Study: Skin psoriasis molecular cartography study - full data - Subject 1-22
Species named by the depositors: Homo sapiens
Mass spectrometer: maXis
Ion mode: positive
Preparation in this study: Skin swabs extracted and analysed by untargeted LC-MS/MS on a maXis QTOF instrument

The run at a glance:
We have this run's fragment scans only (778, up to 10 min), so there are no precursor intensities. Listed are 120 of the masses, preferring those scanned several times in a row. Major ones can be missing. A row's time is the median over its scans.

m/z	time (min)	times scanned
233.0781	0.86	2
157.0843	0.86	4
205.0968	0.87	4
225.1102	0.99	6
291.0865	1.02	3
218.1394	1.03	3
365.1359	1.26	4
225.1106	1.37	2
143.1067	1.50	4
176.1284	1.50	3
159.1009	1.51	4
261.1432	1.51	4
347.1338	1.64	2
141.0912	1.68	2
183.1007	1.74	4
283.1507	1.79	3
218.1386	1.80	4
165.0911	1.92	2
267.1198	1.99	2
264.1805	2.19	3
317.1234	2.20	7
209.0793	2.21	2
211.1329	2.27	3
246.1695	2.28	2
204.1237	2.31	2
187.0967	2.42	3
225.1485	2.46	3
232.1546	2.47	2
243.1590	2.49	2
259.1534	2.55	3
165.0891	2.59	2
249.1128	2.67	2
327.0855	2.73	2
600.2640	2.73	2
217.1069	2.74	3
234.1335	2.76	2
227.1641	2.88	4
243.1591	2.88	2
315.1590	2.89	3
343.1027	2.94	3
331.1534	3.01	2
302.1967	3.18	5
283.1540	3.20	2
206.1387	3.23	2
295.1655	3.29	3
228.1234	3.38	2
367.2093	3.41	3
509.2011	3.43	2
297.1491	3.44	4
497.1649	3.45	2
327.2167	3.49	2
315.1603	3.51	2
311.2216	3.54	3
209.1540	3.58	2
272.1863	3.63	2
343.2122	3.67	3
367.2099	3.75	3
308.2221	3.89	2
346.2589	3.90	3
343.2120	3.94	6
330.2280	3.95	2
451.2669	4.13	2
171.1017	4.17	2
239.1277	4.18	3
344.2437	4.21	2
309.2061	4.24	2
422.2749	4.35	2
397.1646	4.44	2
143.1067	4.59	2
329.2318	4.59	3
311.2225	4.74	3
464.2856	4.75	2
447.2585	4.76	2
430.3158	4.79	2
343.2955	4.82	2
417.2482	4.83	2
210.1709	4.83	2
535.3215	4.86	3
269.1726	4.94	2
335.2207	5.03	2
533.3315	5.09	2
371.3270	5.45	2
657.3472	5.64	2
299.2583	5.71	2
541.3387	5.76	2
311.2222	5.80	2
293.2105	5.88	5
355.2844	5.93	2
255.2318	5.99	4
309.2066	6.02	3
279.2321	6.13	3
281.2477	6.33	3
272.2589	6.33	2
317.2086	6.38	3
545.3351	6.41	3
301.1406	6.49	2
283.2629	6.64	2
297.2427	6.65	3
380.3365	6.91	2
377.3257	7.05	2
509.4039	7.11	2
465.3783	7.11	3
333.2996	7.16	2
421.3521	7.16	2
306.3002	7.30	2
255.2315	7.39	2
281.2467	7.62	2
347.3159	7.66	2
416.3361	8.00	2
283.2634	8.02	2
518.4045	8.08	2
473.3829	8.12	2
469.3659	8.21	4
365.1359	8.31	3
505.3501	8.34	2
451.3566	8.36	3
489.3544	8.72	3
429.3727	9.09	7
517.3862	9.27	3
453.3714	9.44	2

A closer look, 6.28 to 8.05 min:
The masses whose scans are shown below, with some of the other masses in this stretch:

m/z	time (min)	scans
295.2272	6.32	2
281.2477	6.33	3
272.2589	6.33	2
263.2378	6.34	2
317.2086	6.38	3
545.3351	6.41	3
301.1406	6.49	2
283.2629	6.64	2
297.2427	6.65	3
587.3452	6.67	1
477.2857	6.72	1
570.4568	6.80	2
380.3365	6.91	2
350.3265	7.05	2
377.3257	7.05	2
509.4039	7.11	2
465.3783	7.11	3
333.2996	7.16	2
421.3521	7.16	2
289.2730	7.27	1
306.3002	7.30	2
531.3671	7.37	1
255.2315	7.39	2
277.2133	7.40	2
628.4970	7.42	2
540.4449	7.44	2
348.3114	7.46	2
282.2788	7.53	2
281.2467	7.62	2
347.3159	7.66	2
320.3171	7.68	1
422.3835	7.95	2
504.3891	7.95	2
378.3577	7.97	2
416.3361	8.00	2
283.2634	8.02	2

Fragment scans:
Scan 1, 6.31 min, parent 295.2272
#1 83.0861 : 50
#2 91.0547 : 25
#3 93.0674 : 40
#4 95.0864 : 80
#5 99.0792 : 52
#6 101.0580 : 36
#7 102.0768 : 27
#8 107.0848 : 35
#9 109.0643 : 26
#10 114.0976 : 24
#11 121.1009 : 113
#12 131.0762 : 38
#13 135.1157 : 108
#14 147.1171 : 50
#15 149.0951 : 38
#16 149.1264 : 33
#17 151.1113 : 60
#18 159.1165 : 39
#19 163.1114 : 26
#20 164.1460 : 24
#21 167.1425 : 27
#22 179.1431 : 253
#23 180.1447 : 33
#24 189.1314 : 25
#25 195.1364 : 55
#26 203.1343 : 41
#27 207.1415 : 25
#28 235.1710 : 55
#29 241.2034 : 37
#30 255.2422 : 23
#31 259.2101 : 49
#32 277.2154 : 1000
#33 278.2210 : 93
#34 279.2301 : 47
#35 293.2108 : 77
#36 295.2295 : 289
Peaks explained: 277.2154 C18H29O2+, 179.1431 C12H19O+. C18H31O3+; most likely C18H30O3 as [M+H]+. No structure assigned.

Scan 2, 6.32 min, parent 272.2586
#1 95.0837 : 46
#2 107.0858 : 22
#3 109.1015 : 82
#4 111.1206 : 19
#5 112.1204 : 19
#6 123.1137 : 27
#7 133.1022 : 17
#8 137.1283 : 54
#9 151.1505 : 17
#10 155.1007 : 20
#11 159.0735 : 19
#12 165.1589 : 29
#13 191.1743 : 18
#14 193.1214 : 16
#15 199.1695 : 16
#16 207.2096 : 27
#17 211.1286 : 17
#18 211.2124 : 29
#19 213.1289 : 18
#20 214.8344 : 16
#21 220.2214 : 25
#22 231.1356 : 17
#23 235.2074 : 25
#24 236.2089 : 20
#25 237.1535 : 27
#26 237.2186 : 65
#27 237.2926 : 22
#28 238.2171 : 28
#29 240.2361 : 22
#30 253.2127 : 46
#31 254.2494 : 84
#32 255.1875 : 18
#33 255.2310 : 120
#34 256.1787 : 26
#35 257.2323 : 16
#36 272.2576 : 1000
Losses from the precursor: NH3 to 255.2310, H2O to 254.2494. Fragments: 255.2310 C16H31O2+, 254.2494 C16H32NO+, 238.2171 C15H28NO+, 207.2096 C15H27+, 109.1015 C8H13+, 107.0858 C8H11+. C16H34NO2+; most likely C16H33NO2 as [M+H]+. No structure assigned.

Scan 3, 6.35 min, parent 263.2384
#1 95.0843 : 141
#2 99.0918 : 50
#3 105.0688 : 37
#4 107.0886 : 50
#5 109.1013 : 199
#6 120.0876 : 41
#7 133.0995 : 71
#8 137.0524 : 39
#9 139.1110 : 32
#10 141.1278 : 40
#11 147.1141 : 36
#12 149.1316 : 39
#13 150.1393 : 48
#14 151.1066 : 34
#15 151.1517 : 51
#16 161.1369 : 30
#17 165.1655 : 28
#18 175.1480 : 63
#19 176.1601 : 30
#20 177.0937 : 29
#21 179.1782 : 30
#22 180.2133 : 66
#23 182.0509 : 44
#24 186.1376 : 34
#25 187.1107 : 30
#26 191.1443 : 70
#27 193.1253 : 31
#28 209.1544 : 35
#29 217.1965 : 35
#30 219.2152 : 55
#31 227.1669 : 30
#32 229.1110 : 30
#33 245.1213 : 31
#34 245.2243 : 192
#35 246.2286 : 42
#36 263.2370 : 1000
Losses from the precursor: C2H6O to 217.1965. Ion formula probably C18H31O+.

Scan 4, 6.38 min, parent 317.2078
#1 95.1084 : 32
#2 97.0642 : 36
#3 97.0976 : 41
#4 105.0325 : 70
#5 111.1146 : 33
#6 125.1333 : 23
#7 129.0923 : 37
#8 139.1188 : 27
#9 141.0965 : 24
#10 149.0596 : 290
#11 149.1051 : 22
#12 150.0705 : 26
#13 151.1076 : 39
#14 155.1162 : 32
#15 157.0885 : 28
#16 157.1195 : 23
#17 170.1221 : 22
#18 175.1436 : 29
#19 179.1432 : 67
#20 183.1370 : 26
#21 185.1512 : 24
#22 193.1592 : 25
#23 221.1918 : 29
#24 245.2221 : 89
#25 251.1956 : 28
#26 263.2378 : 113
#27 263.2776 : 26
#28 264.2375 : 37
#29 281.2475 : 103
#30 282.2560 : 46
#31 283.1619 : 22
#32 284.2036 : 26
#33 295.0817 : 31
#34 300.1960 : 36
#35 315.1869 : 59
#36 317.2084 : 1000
Appears at about the same time as scan 1, and the two masses fit one molecule, C18H30O3, as [M+H]+ there and [M+Na]+ here. The ion is then C18H30NaO3+.

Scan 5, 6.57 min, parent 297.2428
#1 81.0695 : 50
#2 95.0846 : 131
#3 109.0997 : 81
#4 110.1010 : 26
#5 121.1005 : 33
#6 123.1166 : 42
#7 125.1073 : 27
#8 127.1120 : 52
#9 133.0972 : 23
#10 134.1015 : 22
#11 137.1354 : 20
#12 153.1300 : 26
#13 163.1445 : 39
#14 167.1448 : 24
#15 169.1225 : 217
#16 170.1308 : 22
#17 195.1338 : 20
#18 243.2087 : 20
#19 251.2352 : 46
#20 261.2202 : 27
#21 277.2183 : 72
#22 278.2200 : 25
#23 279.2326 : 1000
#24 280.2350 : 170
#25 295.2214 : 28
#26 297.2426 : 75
Composition C18H33O3+; not identified further.

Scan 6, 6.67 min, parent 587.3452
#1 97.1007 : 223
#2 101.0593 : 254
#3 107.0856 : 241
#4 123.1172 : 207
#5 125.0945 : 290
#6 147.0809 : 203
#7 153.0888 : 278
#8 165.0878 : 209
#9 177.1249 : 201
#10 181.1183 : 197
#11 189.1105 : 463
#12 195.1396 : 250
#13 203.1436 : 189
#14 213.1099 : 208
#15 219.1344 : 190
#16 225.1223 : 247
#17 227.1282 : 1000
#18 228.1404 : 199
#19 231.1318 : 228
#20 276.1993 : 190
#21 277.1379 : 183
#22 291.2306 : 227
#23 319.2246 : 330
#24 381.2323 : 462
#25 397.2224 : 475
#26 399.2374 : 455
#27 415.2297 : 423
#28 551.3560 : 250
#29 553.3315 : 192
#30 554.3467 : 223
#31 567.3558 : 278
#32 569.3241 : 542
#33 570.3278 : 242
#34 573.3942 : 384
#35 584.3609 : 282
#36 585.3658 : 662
By mass alone: 123.1172 C9H15+, 107.0856 C8H11+, 97.1007 C7H13+. No formula scored well. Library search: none.

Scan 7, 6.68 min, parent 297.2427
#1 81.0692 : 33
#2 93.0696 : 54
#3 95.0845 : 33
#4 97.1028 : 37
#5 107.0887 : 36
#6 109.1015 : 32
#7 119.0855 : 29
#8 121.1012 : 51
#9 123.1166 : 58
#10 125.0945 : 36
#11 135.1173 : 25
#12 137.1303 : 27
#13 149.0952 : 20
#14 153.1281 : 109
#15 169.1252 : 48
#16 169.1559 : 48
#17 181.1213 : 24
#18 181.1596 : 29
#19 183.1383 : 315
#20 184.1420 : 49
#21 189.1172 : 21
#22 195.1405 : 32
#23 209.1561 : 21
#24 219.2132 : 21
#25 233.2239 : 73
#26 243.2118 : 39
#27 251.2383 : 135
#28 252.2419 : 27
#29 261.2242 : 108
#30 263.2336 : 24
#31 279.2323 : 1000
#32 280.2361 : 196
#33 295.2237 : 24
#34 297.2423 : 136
Composition C18H33O3+; not identified further.

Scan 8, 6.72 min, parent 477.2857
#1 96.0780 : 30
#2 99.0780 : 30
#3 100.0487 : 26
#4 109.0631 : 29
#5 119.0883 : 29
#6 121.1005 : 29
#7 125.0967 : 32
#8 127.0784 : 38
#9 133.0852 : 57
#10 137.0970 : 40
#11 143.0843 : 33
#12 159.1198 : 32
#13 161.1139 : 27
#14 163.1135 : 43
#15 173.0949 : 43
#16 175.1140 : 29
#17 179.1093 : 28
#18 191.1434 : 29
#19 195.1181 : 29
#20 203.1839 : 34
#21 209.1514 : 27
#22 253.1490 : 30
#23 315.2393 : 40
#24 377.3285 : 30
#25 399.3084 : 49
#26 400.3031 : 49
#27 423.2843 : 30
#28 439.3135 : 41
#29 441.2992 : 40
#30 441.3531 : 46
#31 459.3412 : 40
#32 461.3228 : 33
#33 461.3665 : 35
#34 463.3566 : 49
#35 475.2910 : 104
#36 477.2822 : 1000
By mass alone: 137.0970 C9H13O+, 125.0967 C8H13O+. No formula scored well. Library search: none.

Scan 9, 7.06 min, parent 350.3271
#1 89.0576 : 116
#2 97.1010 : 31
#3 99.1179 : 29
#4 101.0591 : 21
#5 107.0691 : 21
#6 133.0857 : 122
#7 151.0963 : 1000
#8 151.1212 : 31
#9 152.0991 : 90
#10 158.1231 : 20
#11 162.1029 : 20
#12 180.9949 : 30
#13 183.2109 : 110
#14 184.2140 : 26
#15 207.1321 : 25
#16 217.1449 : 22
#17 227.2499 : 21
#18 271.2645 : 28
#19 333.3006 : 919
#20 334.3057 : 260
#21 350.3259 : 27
Assigned product ions: 333.3006 C19H41O4+, 183.2109 C13H27+, 151.0963 C6H15O4+. C19H44NO4+; most likely C19H40O4 as [M+NH4]+. No structure assigned.
Ranked candidates for C19H40O4 [M+NH4]+:
- 2-[2-(2-tridecoxyethoxy)ethoxy]ethanol, CCCCCCCCCCCCCOCCOCCOCCO (50%)
- 2-[2-[2-(11-methyldodecoxy)ethoxy]ethoxy]ethanol, CC(C)CCCCCCCCCCOCCOCCOCCO (8%)
- not listed (42%)

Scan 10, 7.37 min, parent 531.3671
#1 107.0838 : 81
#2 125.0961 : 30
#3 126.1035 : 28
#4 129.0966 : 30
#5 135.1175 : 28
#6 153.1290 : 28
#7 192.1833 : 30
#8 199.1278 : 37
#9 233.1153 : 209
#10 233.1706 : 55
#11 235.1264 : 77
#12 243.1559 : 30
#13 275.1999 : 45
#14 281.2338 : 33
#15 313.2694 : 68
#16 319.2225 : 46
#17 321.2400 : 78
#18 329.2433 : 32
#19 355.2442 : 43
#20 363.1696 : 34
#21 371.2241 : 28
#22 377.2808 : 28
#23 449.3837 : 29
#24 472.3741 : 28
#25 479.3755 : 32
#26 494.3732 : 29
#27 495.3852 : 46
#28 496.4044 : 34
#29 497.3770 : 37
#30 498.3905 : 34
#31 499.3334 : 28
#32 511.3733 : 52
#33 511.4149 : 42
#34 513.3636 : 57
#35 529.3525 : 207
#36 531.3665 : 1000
Losses from the precursor: H2S to 497.3770. By mass alone: 135.1175 C10H15+. No formula scored well. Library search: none.

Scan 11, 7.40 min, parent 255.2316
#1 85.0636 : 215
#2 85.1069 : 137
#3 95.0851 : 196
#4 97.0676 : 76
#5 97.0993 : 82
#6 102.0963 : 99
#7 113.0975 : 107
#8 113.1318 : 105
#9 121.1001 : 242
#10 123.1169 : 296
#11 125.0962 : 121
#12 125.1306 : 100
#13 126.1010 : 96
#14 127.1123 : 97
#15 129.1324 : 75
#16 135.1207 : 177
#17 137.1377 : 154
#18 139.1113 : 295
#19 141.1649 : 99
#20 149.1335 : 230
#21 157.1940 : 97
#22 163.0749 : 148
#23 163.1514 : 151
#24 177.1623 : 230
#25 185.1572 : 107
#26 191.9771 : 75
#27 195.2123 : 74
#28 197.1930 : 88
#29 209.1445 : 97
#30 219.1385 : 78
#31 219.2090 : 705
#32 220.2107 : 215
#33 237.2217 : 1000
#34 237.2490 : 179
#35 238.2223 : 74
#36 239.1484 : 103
Fragments: 237.2217 C16H29O+, 219.2090 C16H27+, 139.1113 C9H15O+, 123.1169 C9H15+. Composition C16H31O2+; not identified further.

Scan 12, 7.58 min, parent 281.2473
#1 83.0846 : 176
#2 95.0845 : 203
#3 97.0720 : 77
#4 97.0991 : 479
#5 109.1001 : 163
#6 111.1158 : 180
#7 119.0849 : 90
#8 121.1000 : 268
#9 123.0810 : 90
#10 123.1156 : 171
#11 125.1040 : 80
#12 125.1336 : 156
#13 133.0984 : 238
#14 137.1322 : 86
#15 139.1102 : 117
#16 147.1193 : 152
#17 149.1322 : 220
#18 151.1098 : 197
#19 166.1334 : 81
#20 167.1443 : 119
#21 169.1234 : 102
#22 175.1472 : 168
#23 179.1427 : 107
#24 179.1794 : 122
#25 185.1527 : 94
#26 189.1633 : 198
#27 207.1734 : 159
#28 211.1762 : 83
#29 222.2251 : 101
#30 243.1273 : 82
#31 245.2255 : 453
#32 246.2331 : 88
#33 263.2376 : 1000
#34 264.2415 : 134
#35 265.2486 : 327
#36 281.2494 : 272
Composition C18H33O2+; not identified further.

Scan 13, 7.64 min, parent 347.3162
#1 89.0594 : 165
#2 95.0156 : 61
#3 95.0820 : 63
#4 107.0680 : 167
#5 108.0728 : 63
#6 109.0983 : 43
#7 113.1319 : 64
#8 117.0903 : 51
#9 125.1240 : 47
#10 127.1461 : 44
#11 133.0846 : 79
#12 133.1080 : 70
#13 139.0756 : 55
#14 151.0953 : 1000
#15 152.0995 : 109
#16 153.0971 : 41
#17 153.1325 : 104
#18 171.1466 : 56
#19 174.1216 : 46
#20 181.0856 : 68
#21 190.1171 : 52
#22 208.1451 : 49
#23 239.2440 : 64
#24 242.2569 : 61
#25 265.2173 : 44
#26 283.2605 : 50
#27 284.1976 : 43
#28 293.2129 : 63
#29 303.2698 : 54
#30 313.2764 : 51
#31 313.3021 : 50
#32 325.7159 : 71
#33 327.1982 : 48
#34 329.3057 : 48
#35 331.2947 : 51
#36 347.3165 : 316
Fragment formulas: 329.3057 C20H41O3+, 151.0953 C6H15O4+, 117.0903 C6H13O2+, 113.1319 C8H17+. C20H43O4+; most likely C20H42O4 as [M+H]+. No structure assigned.
Ranked candidates for C20H42O4 [M+H]+:
- 2-[2-(2-tetradecoxyethoxy)ethoxy]ethanol, CCCCCCCCCCCCCCOCCOCCOCCO (38%)
- 2-[2-(2-tetradecan-5-yloxyethoxy)ethoxy]ethanol, CCCCCCCCCC(CCCC)OCCOCCOCCO (5%)
- 2-[2-(2-tetradecan-7-yloxyethoxy)ethoxy]ethanol, CCCCCCCC(CCCCCC)OCCOCCOCCO (5%)
- 2-[2-(2-tetradecan-2-yloxyethoxy)ethoxy]ethanol, CCCCCCCCCCCCC(C)OCCOCCOCCO (3%)
- not listed (49%)

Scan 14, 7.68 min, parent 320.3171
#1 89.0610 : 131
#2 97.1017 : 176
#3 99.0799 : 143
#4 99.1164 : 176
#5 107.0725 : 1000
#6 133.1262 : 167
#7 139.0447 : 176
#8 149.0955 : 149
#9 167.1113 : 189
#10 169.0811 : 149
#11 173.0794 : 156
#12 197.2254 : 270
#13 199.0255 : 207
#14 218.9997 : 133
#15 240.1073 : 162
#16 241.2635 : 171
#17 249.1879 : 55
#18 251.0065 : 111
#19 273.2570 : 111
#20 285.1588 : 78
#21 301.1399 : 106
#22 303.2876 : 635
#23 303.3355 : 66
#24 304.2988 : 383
Composition C18H42NO3+; not identified further. This scan alone may not settle the call.

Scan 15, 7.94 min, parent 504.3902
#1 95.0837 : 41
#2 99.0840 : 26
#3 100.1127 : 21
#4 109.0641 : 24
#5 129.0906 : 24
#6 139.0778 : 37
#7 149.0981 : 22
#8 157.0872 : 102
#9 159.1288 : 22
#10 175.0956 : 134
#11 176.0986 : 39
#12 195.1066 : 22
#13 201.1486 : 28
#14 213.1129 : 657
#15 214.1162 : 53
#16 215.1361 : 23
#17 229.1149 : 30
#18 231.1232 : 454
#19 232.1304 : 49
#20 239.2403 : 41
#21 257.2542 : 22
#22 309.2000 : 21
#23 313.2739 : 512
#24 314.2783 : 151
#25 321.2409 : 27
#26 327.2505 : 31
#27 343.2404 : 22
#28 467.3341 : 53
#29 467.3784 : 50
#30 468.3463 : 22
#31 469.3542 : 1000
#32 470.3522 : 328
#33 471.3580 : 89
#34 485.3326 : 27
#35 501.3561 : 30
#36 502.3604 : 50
Assigned ions: 469.3542 C27H49O6+, 313.2739 C19H37O3+, 231.1232 C11H19O5+, 213.1129 C11H17O4+. C27H54NO7+; most likely C27H50O7 as [M+NH4]+. No structure assigned.

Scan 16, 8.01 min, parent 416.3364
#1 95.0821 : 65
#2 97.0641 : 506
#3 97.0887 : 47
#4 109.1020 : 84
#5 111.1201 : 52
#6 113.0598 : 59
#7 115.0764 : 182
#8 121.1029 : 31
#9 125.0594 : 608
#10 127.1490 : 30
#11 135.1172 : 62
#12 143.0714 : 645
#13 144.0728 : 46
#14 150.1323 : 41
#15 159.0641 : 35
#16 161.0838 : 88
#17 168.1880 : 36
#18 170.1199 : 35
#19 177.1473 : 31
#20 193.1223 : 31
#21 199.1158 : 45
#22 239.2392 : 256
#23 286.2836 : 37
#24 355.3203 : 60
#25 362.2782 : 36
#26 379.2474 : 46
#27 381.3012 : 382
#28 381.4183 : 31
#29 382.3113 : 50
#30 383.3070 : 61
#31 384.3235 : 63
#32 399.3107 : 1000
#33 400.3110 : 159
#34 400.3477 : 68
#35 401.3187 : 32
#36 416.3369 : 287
Fragment formulas: 399.3107 C23H43O5+, 125.0594 C7H9O2+, 97.0641 C6H9O+. C23H46NO5+; most likely C23H42O5 as [M+NH4]+. No structure assigned.

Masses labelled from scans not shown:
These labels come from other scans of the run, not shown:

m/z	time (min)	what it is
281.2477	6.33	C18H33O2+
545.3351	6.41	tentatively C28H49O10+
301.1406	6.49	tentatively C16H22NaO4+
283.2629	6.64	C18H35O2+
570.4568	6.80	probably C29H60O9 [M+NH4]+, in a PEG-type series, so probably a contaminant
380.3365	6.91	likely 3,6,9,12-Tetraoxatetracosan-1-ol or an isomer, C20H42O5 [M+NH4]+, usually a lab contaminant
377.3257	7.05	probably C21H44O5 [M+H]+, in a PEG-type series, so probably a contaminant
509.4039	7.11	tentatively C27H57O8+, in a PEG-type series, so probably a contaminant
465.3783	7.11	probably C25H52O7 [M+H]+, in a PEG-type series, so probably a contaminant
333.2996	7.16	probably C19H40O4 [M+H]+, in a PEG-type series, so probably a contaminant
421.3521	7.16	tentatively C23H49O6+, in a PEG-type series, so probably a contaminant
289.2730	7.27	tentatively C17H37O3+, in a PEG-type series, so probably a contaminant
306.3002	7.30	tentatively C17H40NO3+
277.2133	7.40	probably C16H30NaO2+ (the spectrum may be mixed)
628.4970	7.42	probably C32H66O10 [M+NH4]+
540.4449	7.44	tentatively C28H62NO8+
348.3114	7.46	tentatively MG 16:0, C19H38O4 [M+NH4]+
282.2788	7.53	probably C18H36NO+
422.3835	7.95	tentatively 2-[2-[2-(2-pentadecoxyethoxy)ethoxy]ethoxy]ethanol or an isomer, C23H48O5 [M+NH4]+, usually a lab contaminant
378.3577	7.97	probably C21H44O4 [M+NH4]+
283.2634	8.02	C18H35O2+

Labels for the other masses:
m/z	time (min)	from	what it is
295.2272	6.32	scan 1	probably C18H30O3 [M+H]+
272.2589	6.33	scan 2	probably C16H33NO2 [M+H]+
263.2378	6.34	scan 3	tentatively C18H31O+
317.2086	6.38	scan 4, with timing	probably [M+Na]+ of the molecule that gives 295.2272 (C18H30O3)
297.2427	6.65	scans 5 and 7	C18H33O3+
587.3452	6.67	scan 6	unassigned
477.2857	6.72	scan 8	unassigned
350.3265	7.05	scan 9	probably C19H40O4 [M+NH4]+
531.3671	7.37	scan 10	unassigned
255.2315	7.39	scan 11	C16H31O2+
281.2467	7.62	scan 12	C18H33O2+
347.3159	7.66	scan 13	probably C20H42O4 [M+H]+
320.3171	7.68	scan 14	probably C18H42NO3+
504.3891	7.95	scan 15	probably C27H50O7 [M+NH4]+
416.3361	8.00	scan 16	probably C23H42O5 [M+NH4]+

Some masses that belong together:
- At 6.32 min, 2 masses probably come from one molecule, C18H30O3: 295.2272 [M+H]+ and 317.2086 [M+Na]+.